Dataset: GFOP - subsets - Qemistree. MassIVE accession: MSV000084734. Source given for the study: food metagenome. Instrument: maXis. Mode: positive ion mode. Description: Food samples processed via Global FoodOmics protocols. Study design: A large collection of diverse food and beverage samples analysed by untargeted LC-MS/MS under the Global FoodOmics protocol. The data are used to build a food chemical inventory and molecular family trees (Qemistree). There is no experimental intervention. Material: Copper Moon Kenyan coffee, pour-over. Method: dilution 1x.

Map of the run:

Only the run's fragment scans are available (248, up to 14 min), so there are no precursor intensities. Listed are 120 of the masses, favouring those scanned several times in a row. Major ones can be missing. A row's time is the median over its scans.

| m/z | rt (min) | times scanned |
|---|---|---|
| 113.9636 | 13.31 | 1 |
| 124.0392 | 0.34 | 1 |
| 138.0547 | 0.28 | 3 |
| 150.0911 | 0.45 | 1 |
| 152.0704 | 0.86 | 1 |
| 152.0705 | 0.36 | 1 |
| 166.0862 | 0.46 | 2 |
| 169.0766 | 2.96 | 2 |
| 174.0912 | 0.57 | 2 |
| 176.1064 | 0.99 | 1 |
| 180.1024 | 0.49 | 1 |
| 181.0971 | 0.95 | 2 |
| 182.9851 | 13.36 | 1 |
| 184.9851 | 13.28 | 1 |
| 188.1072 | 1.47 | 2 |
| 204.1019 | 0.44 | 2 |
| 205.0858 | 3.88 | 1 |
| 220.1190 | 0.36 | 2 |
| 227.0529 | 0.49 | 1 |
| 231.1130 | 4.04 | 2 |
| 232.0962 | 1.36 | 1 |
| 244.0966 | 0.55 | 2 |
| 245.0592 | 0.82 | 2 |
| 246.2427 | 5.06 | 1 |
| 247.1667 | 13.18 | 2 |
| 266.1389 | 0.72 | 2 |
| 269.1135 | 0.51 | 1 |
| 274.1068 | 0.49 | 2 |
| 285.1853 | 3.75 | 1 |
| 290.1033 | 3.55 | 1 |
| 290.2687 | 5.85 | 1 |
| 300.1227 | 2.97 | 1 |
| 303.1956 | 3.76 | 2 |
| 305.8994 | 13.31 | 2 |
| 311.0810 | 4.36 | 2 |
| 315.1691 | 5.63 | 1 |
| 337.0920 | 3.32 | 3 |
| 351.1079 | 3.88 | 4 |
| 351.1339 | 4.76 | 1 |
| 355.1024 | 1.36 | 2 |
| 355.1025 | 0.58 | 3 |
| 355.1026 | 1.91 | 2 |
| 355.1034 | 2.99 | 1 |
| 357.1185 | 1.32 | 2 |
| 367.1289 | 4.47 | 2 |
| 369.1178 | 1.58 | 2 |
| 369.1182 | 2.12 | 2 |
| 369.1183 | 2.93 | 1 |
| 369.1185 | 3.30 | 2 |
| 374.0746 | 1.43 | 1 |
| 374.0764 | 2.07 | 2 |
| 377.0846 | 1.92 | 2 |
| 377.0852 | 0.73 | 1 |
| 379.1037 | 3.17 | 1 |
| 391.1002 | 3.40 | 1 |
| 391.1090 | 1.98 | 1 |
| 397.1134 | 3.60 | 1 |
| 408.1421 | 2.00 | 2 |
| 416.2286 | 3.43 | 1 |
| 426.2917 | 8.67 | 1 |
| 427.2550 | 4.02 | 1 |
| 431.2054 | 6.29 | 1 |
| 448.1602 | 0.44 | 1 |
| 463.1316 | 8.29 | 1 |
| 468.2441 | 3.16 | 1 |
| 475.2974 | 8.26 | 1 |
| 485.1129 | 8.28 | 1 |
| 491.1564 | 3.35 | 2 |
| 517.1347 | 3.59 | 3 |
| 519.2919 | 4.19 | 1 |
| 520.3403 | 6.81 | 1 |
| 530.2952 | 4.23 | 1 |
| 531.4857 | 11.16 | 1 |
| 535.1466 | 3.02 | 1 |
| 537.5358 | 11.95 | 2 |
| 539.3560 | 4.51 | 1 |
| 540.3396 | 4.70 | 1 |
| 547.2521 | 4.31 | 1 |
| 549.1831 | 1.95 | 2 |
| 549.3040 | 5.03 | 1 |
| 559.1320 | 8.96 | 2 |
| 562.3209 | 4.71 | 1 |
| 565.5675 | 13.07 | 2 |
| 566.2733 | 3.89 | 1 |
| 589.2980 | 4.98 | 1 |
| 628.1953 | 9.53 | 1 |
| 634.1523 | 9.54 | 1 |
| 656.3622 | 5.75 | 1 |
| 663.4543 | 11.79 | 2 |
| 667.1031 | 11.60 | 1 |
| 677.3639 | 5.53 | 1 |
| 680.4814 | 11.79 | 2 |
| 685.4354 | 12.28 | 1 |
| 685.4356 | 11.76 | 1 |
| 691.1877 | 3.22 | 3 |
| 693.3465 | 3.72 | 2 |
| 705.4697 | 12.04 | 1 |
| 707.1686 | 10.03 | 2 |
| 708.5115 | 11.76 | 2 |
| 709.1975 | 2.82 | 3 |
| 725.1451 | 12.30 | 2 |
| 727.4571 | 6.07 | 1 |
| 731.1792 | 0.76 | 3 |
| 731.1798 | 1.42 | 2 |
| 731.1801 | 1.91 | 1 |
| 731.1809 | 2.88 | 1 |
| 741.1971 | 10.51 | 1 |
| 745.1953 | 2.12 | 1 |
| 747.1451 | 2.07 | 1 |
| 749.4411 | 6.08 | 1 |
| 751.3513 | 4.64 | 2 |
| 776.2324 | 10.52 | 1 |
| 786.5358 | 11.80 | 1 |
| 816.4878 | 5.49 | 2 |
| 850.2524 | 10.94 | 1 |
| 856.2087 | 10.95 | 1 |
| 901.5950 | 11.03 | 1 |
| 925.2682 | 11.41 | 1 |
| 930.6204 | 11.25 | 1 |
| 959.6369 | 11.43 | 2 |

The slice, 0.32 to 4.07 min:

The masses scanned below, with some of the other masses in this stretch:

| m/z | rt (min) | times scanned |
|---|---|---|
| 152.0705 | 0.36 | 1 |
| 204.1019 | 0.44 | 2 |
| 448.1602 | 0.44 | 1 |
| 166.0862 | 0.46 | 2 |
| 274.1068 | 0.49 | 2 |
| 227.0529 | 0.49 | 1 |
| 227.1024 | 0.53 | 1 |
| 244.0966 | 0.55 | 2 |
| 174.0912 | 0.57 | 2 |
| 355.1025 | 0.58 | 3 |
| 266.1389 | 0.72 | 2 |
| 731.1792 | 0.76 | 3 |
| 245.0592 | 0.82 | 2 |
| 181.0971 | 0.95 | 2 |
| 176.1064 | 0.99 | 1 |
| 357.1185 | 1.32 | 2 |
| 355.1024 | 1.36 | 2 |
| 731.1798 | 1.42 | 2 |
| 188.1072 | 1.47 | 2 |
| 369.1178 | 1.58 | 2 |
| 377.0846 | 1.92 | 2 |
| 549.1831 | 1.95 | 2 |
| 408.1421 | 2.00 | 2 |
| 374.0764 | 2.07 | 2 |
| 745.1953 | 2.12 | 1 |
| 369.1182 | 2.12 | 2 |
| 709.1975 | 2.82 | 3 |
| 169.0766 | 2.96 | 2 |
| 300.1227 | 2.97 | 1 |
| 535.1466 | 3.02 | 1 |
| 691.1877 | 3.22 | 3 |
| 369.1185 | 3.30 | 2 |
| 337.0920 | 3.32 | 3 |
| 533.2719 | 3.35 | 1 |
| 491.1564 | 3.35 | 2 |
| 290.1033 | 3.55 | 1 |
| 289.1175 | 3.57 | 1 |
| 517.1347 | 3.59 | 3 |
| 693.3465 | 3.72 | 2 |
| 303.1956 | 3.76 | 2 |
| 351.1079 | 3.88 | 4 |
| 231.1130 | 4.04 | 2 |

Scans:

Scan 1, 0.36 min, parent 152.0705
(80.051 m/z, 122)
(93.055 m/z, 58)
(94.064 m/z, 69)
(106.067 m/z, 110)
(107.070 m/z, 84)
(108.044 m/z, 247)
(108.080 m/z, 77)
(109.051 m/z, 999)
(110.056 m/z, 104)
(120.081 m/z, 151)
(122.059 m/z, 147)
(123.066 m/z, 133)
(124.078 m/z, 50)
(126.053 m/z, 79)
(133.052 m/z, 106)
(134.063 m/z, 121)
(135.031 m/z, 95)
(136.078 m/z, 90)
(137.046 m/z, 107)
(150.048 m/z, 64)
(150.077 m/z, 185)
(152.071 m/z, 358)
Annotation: The ion is C8H10NO2+. A better scan would help confirm this. Estimated probability 0.96.
Fragment ions: 152.071 precursor; 133.052 C8H7NO+•; 109.051 C6H7NO+•; 108.044 C6H6NO+

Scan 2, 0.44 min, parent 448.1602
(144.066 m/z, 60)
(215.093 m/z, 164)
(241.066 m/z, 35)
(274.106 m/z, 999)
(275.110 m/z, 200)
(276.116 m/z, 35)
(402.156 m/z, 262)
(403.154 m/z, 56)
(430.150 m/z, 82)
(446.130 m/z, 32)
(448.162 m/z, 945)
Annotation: Losses from the precursor: CH2O2 to 402.156. Fragments with one fitting formula: 144.066 C6H10NO3+. No confident formula. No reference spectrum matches.

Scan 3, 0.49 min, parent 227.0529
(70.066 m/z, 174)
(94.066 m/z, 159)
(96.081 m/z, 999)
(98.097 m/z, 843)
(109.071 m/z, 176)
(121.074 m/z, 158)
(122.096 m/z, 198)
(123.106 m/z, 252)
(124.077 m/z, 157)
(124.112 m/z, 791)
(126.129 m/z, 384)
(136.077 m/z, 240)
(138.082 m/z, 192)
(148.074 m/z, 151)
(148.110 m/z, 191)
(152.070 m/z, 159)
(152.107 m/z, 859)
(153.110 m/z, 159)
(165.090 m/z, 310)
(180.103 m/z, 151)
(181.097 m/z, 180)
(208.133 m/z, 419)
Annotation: No confident formula. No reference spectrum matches.

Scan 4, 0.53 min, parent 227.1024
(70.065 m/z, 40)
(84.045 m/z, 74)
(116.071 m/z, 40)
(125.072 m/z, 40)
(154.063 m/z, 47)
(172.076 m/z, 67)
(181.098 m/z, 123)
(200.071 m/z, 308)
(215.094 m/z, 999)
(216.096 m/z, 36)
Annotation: The ion is C10H15N2O4+. A better scan would help confirm this. Much of the strong signal is not assigned to this ion.

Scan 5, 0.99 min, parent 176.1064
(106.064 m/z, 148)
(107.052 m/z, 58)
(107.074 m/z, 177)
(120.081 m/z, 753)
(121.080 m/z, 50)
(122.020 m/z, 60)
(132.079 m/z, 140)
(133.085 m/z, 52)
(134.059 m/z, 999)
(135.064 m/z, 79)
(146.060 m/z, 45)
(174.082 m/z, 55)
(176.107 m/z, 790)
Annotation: Tentative composition C11H14NO+. This spectrum alone may not be enough to confirm it.

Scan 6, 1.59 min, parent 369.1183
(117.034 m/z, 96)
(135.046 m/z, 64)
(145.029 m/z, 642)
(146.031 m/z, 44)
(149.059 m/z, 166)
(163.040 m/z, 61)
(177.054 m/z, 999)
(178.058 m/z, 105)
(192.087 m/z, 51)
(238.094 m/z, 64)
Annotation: [M+H]+ of C17H20O9; best candidate, uncertain: 3-O-Feruloylquinic acid, COc1cc(C=CC(=O)OC2CC(O)(C(=O)O)CC(O)C2O)ccc1O. Estimated probability 0.55. Class: Organooxygen compounds.
Fragment ions: 177.054 C10H9O3+; 163.040 C9H7O3+; 149.059 C9H9O2+; 145.029 C9H5O2+; 117.034 C8H5O+
Ranked candidates for C17H20O9 [M+H]+: 55% 3-O-Feruloylquinic acid, COc1cc(C=CC(=O)OC2CC(O)(C(=O)O)CC(O)C2O)ccc1O; 8% COc1ccc(C=CC(=O)OC2CC(O)(C(=O)O)CC(O)C2O)cc1O; 4% 4-Feruloylquinic acid, COc1cc(C=CC(=O)OC2C(O)CC(O)(C(=O)O)CC2O)ccc1O; 33% none of these

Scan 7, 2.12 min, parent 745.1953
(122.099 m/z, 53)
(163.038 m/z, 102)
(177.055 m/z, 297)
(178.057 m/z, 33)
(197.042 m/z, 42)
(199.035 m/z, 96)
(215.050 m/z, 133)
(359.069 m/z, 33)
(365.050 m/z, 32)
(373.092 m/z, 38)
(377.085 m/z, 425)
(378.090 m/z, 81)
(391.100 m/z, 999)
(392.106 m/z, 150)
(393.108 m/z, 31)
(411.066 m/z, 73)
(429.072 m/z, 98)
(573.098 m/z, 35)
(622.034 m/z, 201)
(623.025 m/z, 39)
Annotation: Likely formula C33H38O18 ([M+Na]+, ion C33H38NaO18+). Estimated probability 0.89. Class: Organooxygen compounds.
Fragment ions: 411.066 C19H16NaO9+; 199.035 C10H8NaO3+; 197.042 C7H10NaO5+; 177.055 C10H9O3+; 163.038 C9H7O3+

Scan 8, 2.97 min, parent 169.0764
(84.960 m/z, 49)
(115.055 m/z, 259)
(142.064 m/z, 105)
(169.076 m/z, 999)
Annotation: [M+H]+ of C11H8N2; best candidate, uncertain: Norharman, c1ccc2c(c1)[nH]c1cnccc12. Estimated probability 0.53.
Fragment ions: 169.076 precursor; 142.064 C10H8N+; 115.055 C9H7+
Ranked candidates for C11H8N2 [M+H]+: 53% Norharman, c1ccc2c(c1)[nH]c1cnccc12; 4% 5-Carboline, c1ccc2c(c1)[nH]c1ccncc12; 43% none of these

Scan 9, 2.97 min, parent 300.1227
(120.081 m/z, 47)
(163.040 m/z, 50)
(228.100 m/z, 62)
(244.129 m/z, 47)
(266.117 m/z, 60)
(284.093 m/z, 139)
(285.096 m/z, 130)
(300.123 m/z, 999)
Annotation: Tentative composition C17H18NO4+. This spectrum alone may not be enough to confirm it.

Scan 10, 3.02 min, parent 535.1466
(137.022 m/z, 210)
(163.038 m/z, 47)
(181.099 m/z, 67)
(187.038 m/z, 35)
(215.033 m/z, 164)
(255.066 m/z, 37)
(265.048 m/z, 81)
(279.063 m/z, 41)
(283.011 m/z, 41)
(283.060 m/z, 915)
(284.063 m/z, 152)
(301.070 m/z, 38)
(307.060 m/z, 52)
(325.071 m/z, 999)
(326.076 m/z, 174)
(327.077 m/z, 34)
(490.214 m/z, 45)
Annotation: Tentative composition C25H27O13+. Estimated probability 0.73.
Fragment ions: 325.071 C18H13O6+; 307.060 C18H11O5+; 283.060 C16H11O5+; 265.048 C16H9O4+; 215.033 C12H7O4+; 163.038 C9H7O3+; 137.022 C7H5O3+

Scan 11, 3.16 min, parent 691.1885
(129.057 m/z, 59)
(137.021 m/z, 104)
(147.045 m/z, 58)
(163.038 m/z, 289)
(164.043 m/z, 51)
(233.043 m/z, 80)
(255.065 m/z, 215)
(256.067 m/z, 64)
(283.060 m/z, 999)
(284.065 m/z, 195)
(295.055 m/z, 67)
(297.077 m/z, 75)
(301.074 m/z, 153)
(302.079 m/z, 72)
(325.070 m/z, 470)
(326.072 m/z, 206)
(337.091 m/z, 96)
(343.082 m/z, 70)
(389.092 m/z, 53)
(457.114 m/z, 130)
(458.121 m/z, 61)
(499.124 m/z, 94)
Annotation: Tentative composition C32H35O17+. Estimated probability 0.80.
Fragment ions: 499.124 C25H23O11+; 457.114 C23H21O10+; 389.092 C12H21O14+; 343.082 C18H15O7+; 337.091 C16H17O8+; 325.070 C18H13O6+; 283.060 C16H11O5+; 255.065 C15H11O4+; 163.038 C9H7O3+

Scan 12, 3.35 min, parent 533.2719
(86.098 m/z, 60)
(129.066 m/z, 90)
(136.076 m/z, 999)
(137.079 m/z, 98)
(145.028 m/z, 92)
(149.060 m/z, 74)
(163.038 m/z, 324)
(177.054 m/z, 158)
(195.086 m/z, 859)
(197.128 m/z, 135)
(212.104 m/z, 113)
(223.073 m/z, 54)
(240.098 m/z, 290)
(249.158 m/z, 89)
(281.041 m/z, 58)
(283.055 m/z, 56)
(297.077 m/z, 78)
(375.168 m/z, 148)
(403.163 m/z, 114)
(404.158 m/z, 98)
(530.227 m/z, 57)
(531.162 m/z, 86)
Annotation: Tentative composition C25H37N6O7+. Estimated probability 0.66.
Fragment ions: 297.077 C17H13O5+; 240.098 C10H14N3O4+; 223.073 C11H7N6+; 197.128 C10H17N2O2+; 177.054 C10H9O3+; 163.038 C9H7O3+; 149.060 C9H9O2+; 145.028 C9H5O2+; 136.076 C8H10NO+; 129.066 C5H9N2O2+

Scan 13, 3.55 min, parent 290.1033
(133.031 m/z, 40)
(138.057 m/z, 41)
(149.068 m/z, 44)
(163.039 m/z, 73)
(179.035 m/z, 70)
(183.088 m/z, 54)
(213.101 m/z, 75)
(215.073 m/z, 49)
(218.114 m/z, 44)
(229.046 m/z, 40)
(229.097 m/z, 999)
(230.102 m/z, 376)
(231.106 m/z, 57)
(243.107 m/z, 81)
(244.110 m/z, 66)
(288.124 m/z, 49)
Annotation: Reads as calcium adduct ion (CaC10H19N4O2Na+). Estimated probability 0.50.

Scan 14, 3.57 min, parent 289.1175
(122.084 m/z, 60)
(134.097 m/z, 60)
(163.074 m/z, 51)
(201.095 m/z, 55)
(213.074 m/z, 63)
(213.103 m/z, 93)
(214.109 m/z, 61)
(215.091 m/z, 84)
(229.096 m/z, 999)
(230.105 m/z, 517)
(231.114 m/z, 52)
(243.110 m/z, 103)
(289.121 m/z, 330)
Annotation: Likely formula C15H16N2O4 ([M+H]+, ion C15H17N2O4+). Estimated probability 0.77.
Fragment ions: 289.121 precursor; 230.105 C13H14N2O2+•; 229.096 C13H13N2O2+; 213.103 C13H13N2O+; 134.097 C9H12N+

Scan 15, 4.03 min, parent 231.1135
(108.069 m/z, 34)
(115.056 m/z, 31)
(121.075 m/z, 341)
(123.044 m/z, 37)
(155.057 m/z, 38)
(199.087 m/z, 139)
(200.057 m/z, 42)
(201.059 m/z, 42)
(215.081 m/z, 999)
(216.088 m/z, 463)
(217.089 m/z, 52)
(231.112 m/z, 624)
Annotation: Tentative composition C13H15N2O2+. Estimated probability 0.63.
Fragment ions: 231.112 precursor; 216.088 C12H12N2O2+•; 215.081 C12H11N2O2+; 199.087 C12H11N2O+; 121.075 C7H9N2+

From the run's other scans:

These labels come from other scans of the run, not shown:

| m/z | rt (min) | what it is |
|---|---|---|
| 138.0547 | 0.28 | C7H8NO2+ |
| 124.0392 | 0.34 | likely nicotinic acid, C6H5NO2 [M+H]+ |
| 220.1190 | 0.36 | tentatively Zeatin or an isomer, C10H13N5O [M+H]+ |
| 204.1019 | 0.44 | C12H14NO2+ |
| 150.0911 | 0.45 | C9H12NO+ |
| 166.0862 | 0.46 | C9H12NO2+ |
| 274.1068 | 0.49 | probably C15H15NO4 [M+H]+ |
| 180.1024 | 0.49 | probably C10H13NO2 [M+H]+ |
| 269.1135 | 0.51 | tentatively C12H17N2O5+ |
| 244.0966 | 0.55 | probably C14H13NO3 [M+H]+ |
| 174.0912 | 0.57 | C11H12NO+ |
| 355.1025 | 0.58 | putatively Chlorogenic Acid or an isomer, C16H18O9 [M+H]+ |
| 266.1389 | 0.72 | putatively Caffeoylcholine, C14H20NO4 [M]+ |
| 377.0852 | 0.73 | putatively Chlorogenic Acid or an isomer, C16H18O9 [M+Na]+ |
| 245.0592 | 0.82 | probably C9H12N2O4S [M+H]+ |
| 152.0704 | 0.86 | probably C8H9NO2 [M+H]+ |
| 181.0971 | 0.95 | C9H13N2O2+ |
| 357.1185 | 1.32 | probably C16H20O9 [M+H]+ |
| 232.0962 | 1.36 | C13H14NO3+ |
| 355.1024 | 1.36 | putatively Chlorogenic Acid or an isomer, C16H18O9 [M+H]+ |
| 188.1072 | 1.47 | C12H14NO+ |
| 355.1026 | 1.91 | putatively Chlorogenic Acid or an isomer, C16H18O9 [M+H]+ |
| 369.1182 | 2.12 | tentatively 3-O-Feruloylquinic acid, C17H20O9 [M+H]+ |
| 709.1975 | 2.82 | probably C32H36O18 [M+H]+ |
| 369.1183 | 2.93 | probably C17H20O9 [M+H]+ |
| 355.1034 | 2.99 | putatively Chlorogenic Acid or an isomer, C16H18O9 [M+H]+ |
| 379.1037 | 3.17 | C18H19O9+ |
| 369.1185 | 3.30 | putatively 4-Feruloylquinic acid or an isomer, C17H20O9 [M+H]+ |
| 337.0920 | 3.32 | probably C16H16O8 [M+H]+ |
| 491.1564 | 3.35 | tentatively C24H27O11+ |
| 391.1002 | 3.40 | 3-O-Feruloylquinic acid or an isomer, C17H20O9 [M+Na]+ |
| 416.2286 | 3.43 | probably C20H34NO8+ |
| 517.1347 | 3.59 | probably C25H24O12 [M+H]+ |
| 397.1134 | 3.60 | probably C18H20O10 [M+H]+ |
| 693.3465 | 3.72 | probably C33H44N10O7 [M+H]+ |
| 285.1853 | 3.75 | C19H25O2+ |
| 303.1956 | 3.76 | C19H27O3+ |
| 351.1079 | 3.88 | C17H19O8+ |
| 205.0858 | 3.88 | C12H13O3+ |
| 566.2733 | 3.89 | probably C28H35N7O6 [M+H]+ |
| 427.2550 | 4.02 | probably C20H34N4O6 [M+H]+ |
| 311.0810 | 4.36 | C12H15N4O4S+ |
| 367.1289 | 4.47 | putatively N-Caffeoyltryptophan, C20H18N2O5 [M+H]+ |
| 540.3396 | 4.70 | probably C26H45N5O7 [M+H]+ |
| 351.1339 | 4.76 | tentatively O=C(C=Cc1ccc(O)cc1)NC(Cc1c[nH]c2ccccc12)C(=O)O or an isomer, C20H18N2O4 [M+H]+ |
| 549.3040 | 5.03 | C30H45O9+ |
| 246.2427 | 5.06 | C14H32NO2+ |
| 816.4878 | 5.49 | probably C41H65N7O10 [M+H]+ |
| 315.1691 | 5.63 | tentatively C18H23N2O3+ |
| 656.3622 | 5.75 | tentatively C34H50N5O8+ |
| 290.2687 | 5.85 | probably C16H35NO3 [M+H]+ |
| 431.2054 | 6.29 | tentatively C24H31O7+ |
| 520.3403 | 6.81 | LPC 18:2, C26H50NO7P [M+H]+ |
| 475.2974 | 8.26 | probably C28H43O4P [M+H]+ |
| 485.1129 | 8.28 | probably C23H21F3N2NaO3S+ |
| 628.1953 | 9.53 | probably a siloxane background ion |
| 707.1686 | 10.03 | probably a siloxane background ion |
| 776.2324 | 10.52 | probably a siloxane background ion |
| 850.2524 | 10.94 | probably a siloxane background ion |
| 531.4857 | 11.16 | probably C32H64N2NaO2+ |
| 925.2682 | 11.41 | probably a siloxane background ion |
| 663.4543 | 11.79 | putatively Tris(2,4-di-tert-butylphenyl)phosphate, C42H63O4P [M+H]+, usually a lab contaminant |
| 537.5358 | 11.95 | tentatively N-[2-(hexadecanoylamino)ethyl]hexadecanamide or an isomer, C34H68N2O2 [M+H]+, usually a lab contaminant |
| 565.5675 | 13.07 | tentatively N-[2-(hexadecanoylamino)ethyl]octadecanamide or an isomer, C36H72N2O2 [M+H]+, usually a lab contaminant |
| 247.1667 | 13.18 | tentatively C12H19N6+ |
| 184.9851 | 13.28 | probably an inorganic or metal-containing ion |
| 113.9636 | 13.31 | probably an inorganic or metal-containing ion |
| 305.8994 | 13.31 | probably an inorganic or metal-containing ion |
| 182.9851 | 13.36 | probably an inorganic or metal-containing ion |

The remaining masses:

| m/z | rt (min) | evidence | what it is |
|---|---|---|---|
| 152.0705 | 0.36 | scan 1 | probably C8H10NO2+ |
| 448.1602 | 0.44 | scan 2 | unknown |
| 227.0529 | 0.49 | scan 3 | unknown |
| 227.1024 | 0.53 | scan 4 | probably C10H15N2O4+ (the spectrum may be mixed) |
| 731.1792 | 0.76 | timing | probably [2M+Na]+ of the molecule that gives 377.0852 (putatively Chlorogenic Acid or an isomer) |
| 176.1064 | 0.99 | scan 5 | tentatively C11H14NO+ |
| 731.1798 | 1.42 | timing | probably [2M+Na]+ of the molecule that gives 355.1024 (putatively Chlorogenic Acid or an isomer) |
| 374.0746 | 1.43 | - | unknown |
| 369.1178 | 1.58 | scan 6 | tentatively 3-O-Feruloylquinic acid, C17H20O9 [M+H]+ |
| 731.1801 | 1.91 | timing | probably [2M+Na]+ of the molecule that gives 355.1026 (putatively Chlorogenic Acid or an isomer) |
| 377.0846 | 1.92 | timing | probably [M+Na]+ of the molecule that gives 355.1026 (putatively Chlorogenic Acid or an isomer) |
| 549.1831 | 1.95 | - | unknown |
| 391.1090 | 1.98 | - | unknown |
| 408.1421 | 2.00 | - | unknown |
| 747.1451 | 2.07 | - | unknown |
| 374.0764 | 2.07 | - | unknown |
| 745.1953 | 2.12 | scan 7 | probably C33H38O18 [M+Na]+ |
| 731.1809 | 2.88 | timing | probably [M+Na]+ of the molecule that gives 709.1975 (C32H36O18) |
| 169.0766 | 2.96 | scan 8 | tentatively Norharman, C11H8N2 [M+H]+ |
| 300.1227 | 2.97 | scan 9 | tentatively C17H18NO4+ |
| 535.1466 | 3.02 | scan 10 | tentatively C25H27O13+ |
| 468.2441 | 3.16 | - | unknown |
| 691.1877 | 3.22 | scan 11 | tentatively C32H35O17+ |
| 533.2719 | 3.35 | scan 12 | tentatively C25H37N6O7+ |
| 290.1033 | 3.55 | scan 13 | probably a calcium adduct ion |
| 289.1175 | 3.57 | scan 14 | probably C15H16N2O4 [M+H]+ |
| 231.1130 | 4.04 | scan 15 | tentatively C13H15N2O2+ |
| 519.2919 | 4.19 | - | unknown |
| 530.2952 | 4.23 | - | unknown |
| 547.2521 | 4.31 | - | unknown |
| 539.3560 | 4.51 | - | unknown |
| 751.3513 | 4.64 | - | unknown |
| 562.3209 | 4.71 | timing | probably [M+Na]+ of the molecule that gives 540.3396 (C26H45N5O7) |
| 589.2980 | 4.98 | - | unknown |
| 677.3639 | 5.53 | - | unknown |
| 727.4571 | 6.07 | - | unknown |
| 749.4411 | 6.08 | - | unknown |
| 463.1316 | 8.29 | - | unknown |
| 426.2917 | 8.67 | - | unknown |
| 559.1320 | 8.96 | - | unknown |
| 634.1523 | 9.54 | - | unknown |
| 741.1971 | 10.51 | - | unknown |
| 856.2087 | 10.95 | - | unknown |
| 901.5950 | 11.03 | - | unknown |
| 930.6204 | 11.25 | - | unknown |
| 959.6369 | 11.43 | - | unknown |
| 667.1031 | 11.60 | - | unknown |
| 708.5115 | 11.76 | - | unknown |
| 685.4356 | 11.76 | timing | probably [M+Na]+ of the molecule that gives 663.4543 (putatively Tris(2,4-di-tert-butylphenyl)phosphate), usually a lab contaminant |
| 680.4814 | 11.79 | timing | probably [M+NH4]+ of the molecule that gives 663.4543 (putatively Tris(2,4-di-tert-butylphenyl)phosphate), usually a lab contaminant |
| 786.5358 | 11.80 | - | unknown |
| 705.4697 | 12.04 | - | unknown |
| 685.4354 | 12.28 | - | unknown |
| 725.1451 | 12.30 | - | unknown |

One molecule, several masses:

- At 0.73 min, 2 masses probably come from one molecule, putatively Chlorogenic Acid or an isomer (C16H18O9): 377.0852 [M+Na]+ and 731.1792 [2M+Na]+.
- At 1.36 min, 2 masses probably come from one molecule, putatively Chlorogenic Acid or an isomer (C16H18O9): 355.1024 [M+H]+ and 731.1798 [2M+Na]+.
- At 1.91 min, 3 masses probably come from one molecule, putatively Chlorogenic Acid or an isomer (C16H18O9): 355.1026 [M+H]+, 377.0846 [M+Na]+ and 731.1801 [2M+Na]+.
- At 2.82 min, 2 masses probably come from one molecule, C32H36O18: 709.1975 [M+H]+ and 731.1809 [M+Na]+.
- At 4.70 min, 2 masses probably come from one molecule, C26H45N5O7: 540.3396 [M+H]+ and 562.3209 [M+Na]+.
- At 11.79 min, 3 masses probably come from one molecule, putatively Tris(2,4-di-tert-butylphenyl)phosphate (C42H63O4P), usually a lab contaminant: 663.4543 [M+H]+, 685.4356 [M+Na]+ and 680.4814 [M+NH4]+.